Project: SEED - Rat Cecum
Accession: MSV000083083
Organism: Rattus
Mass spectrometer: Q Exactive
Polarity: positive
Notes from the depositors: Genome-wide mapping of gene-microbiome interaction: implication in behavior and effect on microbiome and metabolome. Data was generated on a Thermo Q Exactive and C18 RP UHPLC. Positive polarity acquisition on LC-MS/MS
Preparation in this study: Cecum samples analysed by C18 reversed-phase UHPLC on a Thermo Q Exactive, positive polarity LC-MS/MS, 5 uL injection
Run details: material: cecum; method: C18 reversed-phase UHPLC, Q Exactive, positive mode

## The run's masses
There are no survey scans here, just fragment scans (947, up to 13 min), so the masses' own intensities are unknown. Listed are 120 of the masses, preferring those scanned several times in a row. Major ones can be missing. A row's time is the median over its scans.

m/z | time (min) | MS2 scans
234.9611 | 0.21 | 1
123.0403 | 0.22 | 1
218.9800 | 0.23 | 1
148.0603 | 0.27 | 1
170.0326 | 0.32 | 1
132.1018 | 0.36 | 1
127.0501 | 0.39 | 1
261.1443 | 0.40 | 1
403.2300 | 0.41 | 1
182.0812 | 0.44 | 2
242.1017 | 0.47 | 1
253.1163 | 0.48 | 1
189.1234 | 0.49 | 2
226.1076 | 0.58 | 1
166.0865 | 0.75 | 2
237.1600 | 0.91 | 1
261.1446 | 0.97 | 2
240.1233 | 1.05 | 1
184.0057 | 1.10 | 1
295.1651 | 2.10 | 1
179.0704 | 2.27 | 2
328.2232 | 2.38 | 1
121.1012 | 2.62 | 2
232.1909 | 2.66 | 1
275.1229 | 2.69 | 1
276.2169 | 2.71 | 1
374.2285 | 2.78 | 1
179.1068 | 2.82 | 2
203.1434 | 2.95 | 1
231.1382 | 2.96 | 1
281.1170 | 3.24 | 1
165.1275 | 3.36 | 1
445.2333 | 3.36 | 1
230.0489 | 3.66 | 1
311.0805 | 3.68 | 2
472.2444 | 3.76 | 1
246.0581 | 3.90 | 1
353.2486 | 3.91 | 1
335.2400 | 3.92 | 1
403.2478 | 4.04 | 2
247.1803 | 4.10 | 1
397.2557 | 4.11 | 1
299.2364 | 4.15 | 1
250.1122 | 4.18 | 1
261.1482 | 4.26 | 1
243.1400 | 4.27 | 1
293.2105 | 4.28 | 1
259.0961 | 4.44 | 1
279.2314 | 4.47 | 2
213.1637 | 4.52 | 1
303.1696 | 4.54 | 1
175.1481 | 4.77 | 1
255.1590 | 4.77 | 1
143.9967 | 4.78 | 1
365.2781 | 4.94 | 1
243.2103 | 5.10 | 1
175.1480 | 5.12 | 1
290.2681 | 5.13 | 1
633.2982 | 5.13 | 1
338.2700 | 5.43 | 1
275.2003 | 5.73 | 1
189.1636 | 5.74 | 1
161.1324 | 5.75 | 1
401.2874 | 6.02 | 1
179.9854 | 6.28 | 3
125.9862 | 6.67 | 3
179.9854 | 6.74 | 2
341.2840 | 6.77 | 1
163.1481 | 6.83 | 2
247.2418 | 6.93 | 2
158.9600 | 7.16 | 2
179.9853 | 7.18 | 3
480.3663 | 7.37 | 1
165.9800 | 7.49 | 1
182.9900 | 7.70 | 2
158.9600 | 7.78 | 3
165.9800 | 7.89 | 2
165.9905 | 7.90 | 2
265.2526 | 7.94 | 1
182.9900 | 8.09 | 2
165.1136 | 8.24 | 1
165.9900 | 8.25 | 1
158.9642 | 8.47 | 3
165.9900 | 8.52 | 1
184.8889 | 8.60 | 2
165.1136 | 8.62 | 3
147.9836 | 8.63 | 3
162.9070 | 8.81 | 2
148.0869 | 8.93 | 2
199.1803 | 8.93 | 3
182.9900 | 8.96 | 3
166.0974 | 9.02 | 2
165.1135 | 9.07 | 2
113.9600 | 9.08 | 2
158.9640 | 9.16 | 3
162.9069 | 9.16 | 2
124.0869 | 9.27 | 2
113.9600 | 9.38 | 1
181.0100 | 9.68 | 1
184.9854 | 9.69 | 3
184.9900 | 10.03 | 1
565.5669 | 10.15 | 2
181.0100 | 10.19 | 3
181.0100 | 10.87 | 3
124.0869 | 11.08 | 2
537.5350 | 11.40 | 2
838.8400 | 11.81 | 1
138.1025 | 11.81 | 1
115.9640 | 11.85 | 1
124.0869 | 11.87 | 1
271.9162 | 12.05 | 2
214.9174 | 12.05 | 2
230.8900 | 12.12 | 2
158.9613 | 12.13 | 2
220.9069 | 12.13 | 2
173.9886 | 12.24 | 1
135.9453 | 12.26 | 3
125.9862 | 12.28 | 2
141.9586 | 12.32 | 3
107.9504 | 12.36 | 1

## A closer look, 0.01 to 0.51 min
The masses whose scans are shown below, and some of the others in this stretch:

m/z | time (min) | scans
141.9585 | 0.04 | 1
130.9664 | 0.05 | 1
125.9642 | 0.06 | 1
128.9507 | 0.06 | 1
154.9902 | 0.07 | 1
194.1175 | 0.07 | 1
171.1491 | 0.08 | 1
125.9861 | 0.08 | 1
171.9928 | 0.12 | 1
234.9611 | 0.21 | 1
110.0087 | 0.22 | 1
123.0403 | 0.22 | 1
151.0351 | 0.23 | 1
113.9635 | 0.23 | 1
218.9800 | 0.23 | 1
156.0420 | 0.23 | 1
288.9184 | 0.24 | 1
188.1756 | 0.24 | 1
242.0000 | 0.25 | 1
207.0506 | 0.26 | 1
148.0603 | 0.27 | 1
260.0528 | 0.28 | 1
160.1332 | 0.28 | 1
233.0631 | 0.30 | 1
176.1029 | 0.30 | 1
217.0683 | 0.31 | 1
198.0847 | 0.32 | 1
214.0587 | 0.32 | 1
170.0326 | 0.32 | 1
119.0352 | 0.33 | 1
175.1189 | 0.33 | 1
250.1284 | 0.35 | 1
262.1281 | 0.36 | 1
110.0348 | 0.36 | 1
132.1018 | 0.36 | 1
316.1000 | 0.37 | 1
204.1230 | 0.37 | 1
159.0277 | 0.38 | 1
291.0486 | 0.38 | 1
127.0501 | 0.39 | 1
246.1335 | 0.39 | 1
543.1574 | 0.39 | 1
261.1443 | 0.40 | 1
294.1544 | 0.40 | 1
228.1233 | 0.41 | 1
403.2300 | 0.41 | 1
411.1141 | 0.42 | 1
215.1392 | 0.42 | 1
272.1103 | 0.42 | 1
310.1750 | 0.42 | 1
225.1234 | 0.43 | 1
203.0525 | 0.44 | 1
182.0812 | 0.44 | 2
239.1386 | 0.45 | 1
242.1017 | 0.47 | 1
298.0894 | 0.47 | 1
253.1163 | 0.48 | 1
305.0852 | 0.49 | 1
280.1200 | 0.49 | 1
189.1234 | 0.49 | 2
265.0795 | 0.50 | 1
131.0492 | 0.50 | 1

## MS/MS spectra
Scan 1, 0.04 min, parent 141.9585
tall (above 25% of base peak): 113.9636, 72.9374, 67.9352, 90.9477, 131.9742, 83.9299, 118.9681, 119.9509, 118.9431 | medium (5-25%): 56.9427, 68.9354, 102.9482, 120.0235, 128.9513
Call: Likely inorganic or metal-containing ion.

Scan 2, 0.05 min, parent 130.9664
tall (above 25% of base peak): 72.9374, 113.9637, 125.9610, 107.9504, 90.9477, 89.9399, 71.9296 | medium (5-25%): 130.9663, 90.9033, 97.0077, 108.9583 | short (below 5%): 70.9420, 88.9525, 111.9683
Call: Likely inorganic or metal-containing ion.

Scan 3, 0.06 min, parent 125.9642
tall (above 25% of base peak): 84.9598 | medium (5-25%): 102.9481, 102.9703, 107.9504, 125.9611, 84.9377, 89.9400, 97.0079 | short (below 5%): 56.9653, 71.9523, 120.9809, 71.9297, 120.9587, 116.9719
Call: Likely inorganic or metal-containing ion.

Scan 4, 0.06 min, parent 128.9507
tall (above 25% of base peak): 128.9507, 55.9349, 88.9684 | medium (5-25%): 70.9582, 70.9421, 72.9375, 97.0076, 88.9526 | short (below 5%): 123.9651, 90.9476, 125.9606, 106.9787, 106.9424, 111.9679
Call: Likely inorganic or metal-containing ion.

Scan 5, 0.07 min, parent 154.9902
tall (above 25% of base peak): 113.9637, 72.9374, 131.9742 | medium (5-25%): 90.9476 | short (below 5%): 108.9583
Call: Likely inorganic or metal-containing ion.

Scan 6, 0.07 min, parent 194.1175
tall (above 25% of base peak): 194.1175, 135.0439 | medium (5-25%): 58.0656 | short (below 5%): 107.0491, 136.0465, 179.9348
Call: Tentatively (4-carboxyphenyl)methyl-trimethylazanium, C[N+](C)(C)Cc1ccc(C(=O)O)cc1 (C11H16NO2, [M]+).
Assigned peaks:
m/z 194.1175 C11H16NO2+ (precursor)
m/z 135.0439 C8H7O2+ (loss of C3H9N)
m/z 58.0656 C3H8N+
Ranked candidates for C11H16NO2 [M]+:
(4-carboxyphenyl)methyl-trimethylazanium, C[N+](C)(C)Cc1ccc(C(=O)O)cc1 0.58
(3-carboxyphenyl)methyl-trimethylazanium, C[N+](C)(C)Cc1cccc(C(=O)O)c1 0.06
other 0.36

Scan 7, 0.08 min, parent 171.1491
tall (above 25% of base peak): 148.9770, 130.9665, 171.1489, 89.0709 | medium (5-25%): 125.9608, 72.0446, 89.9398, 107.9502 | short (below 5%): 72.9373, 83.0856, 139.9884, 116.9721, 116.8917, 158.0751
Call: Ion formula probably C9H19N2O+. Much of the strong signal is not assigned to this ion.

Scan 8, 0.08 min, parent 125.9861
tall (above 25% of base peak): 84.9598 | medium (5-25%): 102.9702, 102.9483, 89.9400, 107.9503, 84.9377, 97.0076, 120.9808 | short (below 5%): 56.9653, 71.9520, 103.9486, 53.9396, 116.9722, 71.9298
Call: Likely inorganic or metal-containing ion.

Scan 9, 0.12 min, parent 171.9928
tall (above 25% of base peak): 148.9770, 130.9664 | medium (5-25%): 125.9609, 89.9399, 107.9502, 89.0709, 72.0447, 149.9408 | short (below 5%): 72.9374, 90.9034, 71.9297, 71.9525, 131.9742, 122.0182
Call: Likely inorganic or metal-containing ion.

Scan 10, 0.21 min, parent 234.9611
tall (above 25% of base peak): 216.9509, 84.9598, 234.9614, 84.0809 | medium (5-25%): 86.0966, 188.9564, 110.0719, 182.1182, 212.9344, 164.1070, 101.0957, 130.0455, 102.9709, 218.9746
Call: Likely inorganic or metal-containing ion. This scan alone may not settle the call.

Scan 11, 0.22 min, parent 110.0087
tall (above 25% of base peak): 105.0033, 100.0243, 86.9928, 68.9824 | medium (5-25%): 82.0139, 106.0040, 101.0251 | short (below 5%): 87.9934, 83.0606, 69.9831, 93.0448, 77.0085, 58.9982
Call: Likely magnesium adduct ion: MgC3H4NO2+.

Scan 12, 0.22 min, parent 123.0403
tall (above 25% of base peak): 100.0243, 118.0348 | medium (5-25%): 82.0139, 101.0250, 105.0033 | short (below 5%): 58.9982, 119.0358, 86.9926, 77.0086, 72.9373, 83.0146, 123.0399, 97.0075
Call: Likely magnesium adduct ion: MgC4H7N2O+.

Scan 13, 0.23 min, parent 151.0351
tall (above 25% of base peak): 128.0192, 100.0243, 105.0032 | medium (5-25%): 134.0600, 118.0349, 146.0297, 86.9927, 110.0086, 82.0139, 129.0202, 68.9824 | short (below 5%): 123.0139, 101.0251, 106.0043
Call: Likely magnesium adduct ion: MgC5H7N2O2+.

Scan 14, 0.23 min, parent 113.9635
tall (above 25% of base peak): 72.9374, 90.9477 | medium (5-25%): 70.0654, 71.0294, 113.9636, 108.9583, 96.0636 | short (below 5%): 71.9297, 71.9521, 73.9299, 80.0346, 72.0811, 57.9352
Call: Likely iron adduct ion: FeC2H4NO+.

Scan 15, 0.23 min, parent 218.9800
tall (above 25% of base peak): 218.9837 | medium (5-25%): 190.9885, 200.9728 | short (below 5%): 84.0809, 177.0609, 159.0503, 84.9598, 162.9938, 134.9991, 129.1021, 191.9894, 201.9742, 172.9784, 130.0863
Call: Likely inorganic or metal-containing ion. This scan alone may not settle the call.

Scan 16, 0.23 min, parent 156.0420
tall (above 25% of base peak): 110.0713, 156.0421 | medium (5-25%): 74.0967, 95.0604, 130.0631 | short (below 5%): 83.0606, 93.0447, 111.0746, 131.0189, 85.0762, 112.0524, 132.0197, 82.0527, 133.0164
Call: Likely inorganic or metal-containing ion. This scan alone may not settle the call.

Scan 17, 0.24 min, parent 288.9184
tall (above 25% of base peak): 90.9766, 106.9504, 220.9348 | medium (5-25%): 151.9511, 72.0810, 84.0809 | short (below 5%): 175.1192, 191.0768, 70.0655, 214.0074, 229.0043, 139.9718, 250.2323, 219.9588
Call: Likely inorganic or metal-containing ion.

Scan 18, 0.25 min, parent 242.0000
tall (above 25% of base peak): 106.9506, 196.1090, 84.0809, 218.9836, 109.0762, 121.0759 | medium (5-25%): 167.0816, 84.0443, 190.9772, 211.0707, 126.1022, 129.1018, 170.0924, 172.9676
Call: Likely inorganic or metal-containing ion. This scan alone may not settle the call.

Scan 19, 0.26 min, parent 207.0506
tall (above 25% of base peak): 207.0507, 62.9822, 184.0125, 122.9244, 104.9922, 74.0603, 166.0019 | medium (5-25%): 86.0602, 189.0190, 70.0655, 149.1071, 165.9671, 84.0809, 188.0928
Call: Small ions: 86.0602 C4H8NO+.

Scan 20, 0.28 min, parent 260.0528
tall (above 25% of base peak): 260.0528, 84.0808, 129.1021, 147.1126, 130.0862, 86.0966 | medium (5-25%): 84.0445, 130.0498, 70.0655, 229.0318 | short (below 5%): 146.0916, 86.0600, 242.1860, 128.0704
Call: Ion formula probably C11H11NNaO5+. This ion alone may not settle the call.

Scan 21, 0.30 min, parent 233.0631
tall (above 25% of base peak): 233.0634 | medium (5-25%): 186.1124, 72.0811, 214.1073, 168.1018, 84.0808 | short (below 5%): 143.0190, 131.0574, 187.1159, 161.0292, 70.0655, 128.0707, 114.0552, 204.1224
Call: Small ions: 128.0707 C6H10NO2+, 114.0552 C5H8NO2+, 70.0655 C4H8N+. Commonly read as 70.0655 (proline immonium), though other structures fit.

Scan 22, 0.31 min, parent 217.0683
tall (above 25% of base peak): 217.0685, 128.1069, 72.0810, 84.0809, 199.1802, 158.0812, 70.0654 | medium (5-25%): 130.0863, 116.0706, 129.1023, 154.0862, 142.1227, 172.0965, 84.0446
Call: Small ions: 84.0446 C4H6NO+, 70.0654 C4H8N+. Commonly read as 84.0446 (glutamate or glutamine fragment), 70.0654 (proline immonium), though other structures fit.

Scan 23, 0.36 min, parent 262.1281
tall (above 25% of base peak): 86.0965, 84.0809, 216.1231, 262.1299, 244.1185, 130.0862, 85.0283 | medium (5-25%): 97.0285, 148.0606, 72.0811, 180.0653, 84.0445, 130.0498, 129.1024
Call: Ion formula C11H20NO6+; adduct and structure open. Likely class: Carboxylic acids and derivatives.
Assigned peaks:
m/z 262.1299 C11H20NO6+ (precursor)
m/z 244.1185 C11H18NO5+ (loss of H2O)
m/z 216.1231 C10H18NO4+ (loss of CH2O2)
m/z 180.0653 C9H10NO3+
m/z 148.0606 C5H10NO4+
m/z 130.0862 C6H12NO2+
m/z 130.0498 C5H8NO3+
m/z 97.0285 C5H5O2+
m/z 86.0965 C5H12N+
m/z 85.0283 C4H5O2+
m/z 84.0809 C5H10N+
m/z 84.0445 C4H6NO+
m/z 72.0811 C4H10N+

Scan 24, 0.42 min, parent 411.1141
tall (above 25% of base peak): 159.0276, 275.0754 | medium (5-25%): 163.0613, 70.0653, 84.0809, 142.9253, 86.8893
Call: Ranked ion formulas (unconfirmed): C16H19N4O9+, score 0.63. Top candidate: [M+H]+ of C16H18N4O9. Assuming C16H19N4O9+: peaks explained: 275.0754 C11H15O8+, 163.0613 C7H7N4O+, 84.0809 C5H10N+, 70.0653 C4H8N+.

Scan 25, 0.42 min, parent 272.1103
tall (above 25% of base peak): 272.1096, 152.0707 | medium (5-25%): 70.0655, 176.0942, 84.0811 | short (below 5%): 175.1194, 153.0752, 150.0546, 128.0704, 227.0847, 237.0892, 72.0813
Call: Ion formula C10H19NNaO6+; adduct and structure open. This ion alone may not settle the call.
Assigned peaks:
m/z 272.1096 C10H19NNaO6+ (precursor)
m/z 152.0707 C8H10NO2+
m/z 150.0546 C8H8NO2+
m/z 128.0704 C6H10NO2+
m/z 84.0811 C5H10N+
m/z 72.0813 C4H10N+
m/z 70.0655 C4H8N+

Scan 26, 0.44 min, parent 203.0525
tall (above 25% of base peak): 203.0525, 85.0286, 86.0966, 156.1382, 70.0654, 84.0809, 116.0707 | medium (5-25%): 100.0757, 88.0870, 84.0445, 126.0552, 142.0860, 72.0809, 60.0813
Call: Small ions: 126.0552 C6H8NO2+, 84.0445 C4H6NO+.

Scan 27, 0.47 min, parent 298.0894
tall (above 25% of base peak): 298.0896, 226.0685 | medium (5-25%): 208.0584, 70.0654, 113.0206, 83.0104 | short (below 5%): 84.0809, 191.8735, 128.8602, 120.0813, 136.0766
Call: C11H17NNaO7+; most likely C11H17NO7 as [M+Na]+. No structure assigned.
Assigned peaks:
m/z 298.0896 C11H17NNaO7+ (precursor)
m/z 226.0685 C8H13NNaO5+ (loss of C3H4O2)
m/z 208.0584 C8H11NNaO4+ (loss of C3H6O3)
m/z 136.0766 C8H10NO+
m/z 120.0813 C8H10N+
m/z 113.0206 C3H6NaO3+
m/z 84.0809 C5H10N+
m/z 83.0104 C2H4NaO2+
m/z 70.0654 C4H8N+
Ranked candidates for C11H17NO7 [M+Na]+:
CC(O)=NC1C2OCC(O2)C(O)C1OC(C)C(=O)O 0.48
CC(=O)NC1C2COC(O2)C(O)C1OC(C)C(=O)O 0.05
other 0.47

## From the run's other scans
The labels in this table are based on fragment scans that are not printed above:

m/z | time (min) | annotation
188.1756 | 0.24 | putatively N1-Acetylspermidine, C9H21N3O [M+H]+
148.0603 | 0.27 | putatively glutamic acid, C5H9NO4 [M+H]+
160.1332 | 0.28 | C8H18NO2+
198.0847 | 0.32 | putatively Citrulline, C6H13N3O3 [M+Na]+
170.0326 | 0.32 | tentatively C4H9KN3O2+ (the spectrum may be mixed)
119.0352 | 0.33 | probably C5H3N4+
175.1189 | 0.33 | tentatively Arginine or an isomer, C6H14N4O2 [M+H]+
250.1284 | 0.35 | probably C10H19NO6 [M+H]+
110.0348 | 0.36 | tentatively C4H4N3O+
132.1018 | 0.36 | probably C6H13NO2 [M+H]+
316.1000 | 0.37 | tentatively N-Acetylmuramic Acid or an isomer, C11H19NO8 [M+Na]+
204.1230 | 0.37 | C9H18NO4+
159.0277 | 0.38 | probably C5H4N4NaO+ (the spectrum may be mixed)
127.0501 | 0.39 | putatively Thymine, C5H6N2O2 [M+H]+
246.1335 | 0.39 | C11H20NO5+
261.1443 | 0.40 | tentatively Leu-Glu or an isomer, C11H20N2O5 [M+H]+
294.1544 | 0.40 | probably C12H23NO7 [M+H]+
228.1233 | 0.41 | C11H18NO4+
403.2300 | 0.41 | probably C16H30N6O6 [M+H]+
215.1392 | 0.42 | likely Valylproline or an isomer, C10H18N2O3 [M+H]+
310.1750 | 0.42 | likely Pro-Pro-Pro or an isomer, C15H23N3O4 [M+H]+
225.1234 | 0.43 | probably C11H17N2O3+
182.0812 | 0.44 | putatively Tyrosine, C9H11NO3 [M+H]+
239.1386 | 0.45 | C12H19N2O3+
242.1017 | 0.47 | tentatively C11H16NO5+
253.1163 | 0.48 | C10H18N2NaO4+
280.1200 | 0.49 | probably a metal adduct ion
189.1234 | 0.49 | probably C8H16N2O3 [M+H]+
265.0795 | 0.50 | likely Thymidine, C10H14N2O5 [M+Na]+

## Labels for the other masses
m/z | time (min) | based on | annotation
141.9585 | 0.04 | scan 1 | probably an inorganic or metal-containing ion
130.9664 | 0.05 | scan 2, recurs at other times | probably an inorganic or metal-containing ion (perhaps background, or a peak's tail)
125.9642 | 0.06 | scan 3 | probably an inorganic or metal-containing ion
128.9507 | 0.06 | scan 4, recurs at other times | probably an inorganic or metal-containing ion (perhaps background, or a peak's tail)
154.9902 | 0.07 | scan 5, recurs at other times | probably an inorganic or metal-containing ion (perhaps background, or a peak's tail)
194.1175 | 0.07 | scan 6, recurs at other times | tentatively (4-carboxyphenyl)methyl-trimethylazanium, C11H16NO2 [M]+, usually a lab contaminant (perhaps background, or a peak's tail)
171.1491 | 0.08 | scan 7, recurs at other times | tentatively C9H19N2O+ (the spectrum may be mixed) (perhaps background, or a peak's tail)
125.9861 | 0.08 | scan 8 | probably an inorganic or metal-containing ion
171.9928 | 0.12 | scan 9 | probably an inorganic or metal-containing ion
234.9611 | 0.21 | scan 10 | probably an inorganic or metal-containing ion
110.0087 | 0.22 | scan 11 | probably a magnesium adduct ion
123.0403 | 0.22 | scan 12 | probably a magnesium adduct ion
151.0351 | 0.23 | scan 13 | probably a magnesium adduct ion
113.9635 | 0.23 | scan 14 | probably an iron adduct ion
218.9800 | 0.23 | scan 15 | probably an inorganic or metal-containing ion
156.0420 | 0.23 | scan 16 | probably an inorganic or metal-containing ion
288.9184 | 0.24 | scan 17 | probably an inorganic or metal-containing ion
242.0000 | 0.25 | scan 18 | probably an inorganic or metal-containing ion
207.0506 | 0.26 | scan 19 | unknown
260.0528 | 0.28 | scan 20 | tentatively C11H11NNaO5+
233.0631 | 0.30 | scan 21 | unknown
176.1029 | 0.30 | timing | probably [M+H]+ of the molecule that gives 198.0847 (putatively Citrulline)
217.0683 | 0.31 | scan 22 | unknown
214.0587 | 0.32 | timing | probably [M+K]+ of the molecule that gives 198.0847 (putatively Citrulline)
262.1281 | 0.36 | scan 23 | C11H20NO6+
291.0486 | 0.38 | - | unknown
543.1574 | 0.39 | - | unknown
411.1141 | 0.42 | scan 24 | unknown
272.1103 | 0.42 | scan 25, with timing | probably [M+Na]+ of the molecule that gives 250.1284 (C10H19NO6)
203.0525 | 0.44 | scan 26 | unknown
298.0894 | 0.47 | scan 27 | probably C11H17NO7 [M+Na]+
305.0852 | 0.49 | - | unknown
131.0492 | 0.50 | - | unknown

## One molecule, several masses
- At 0.32 min, 3 masses probably come from one molecule, putatively Citrulline (C6H13N3O3): 198.0847 [M+Na]+, 176.1029 [M+H]+ and 214.0587 [M+K]+.
- At 0.35 min, 2 masses probably come from one molecule, C10H19NO6: 250.1284 [M+H]+ and 272.1103 [M+Na]+.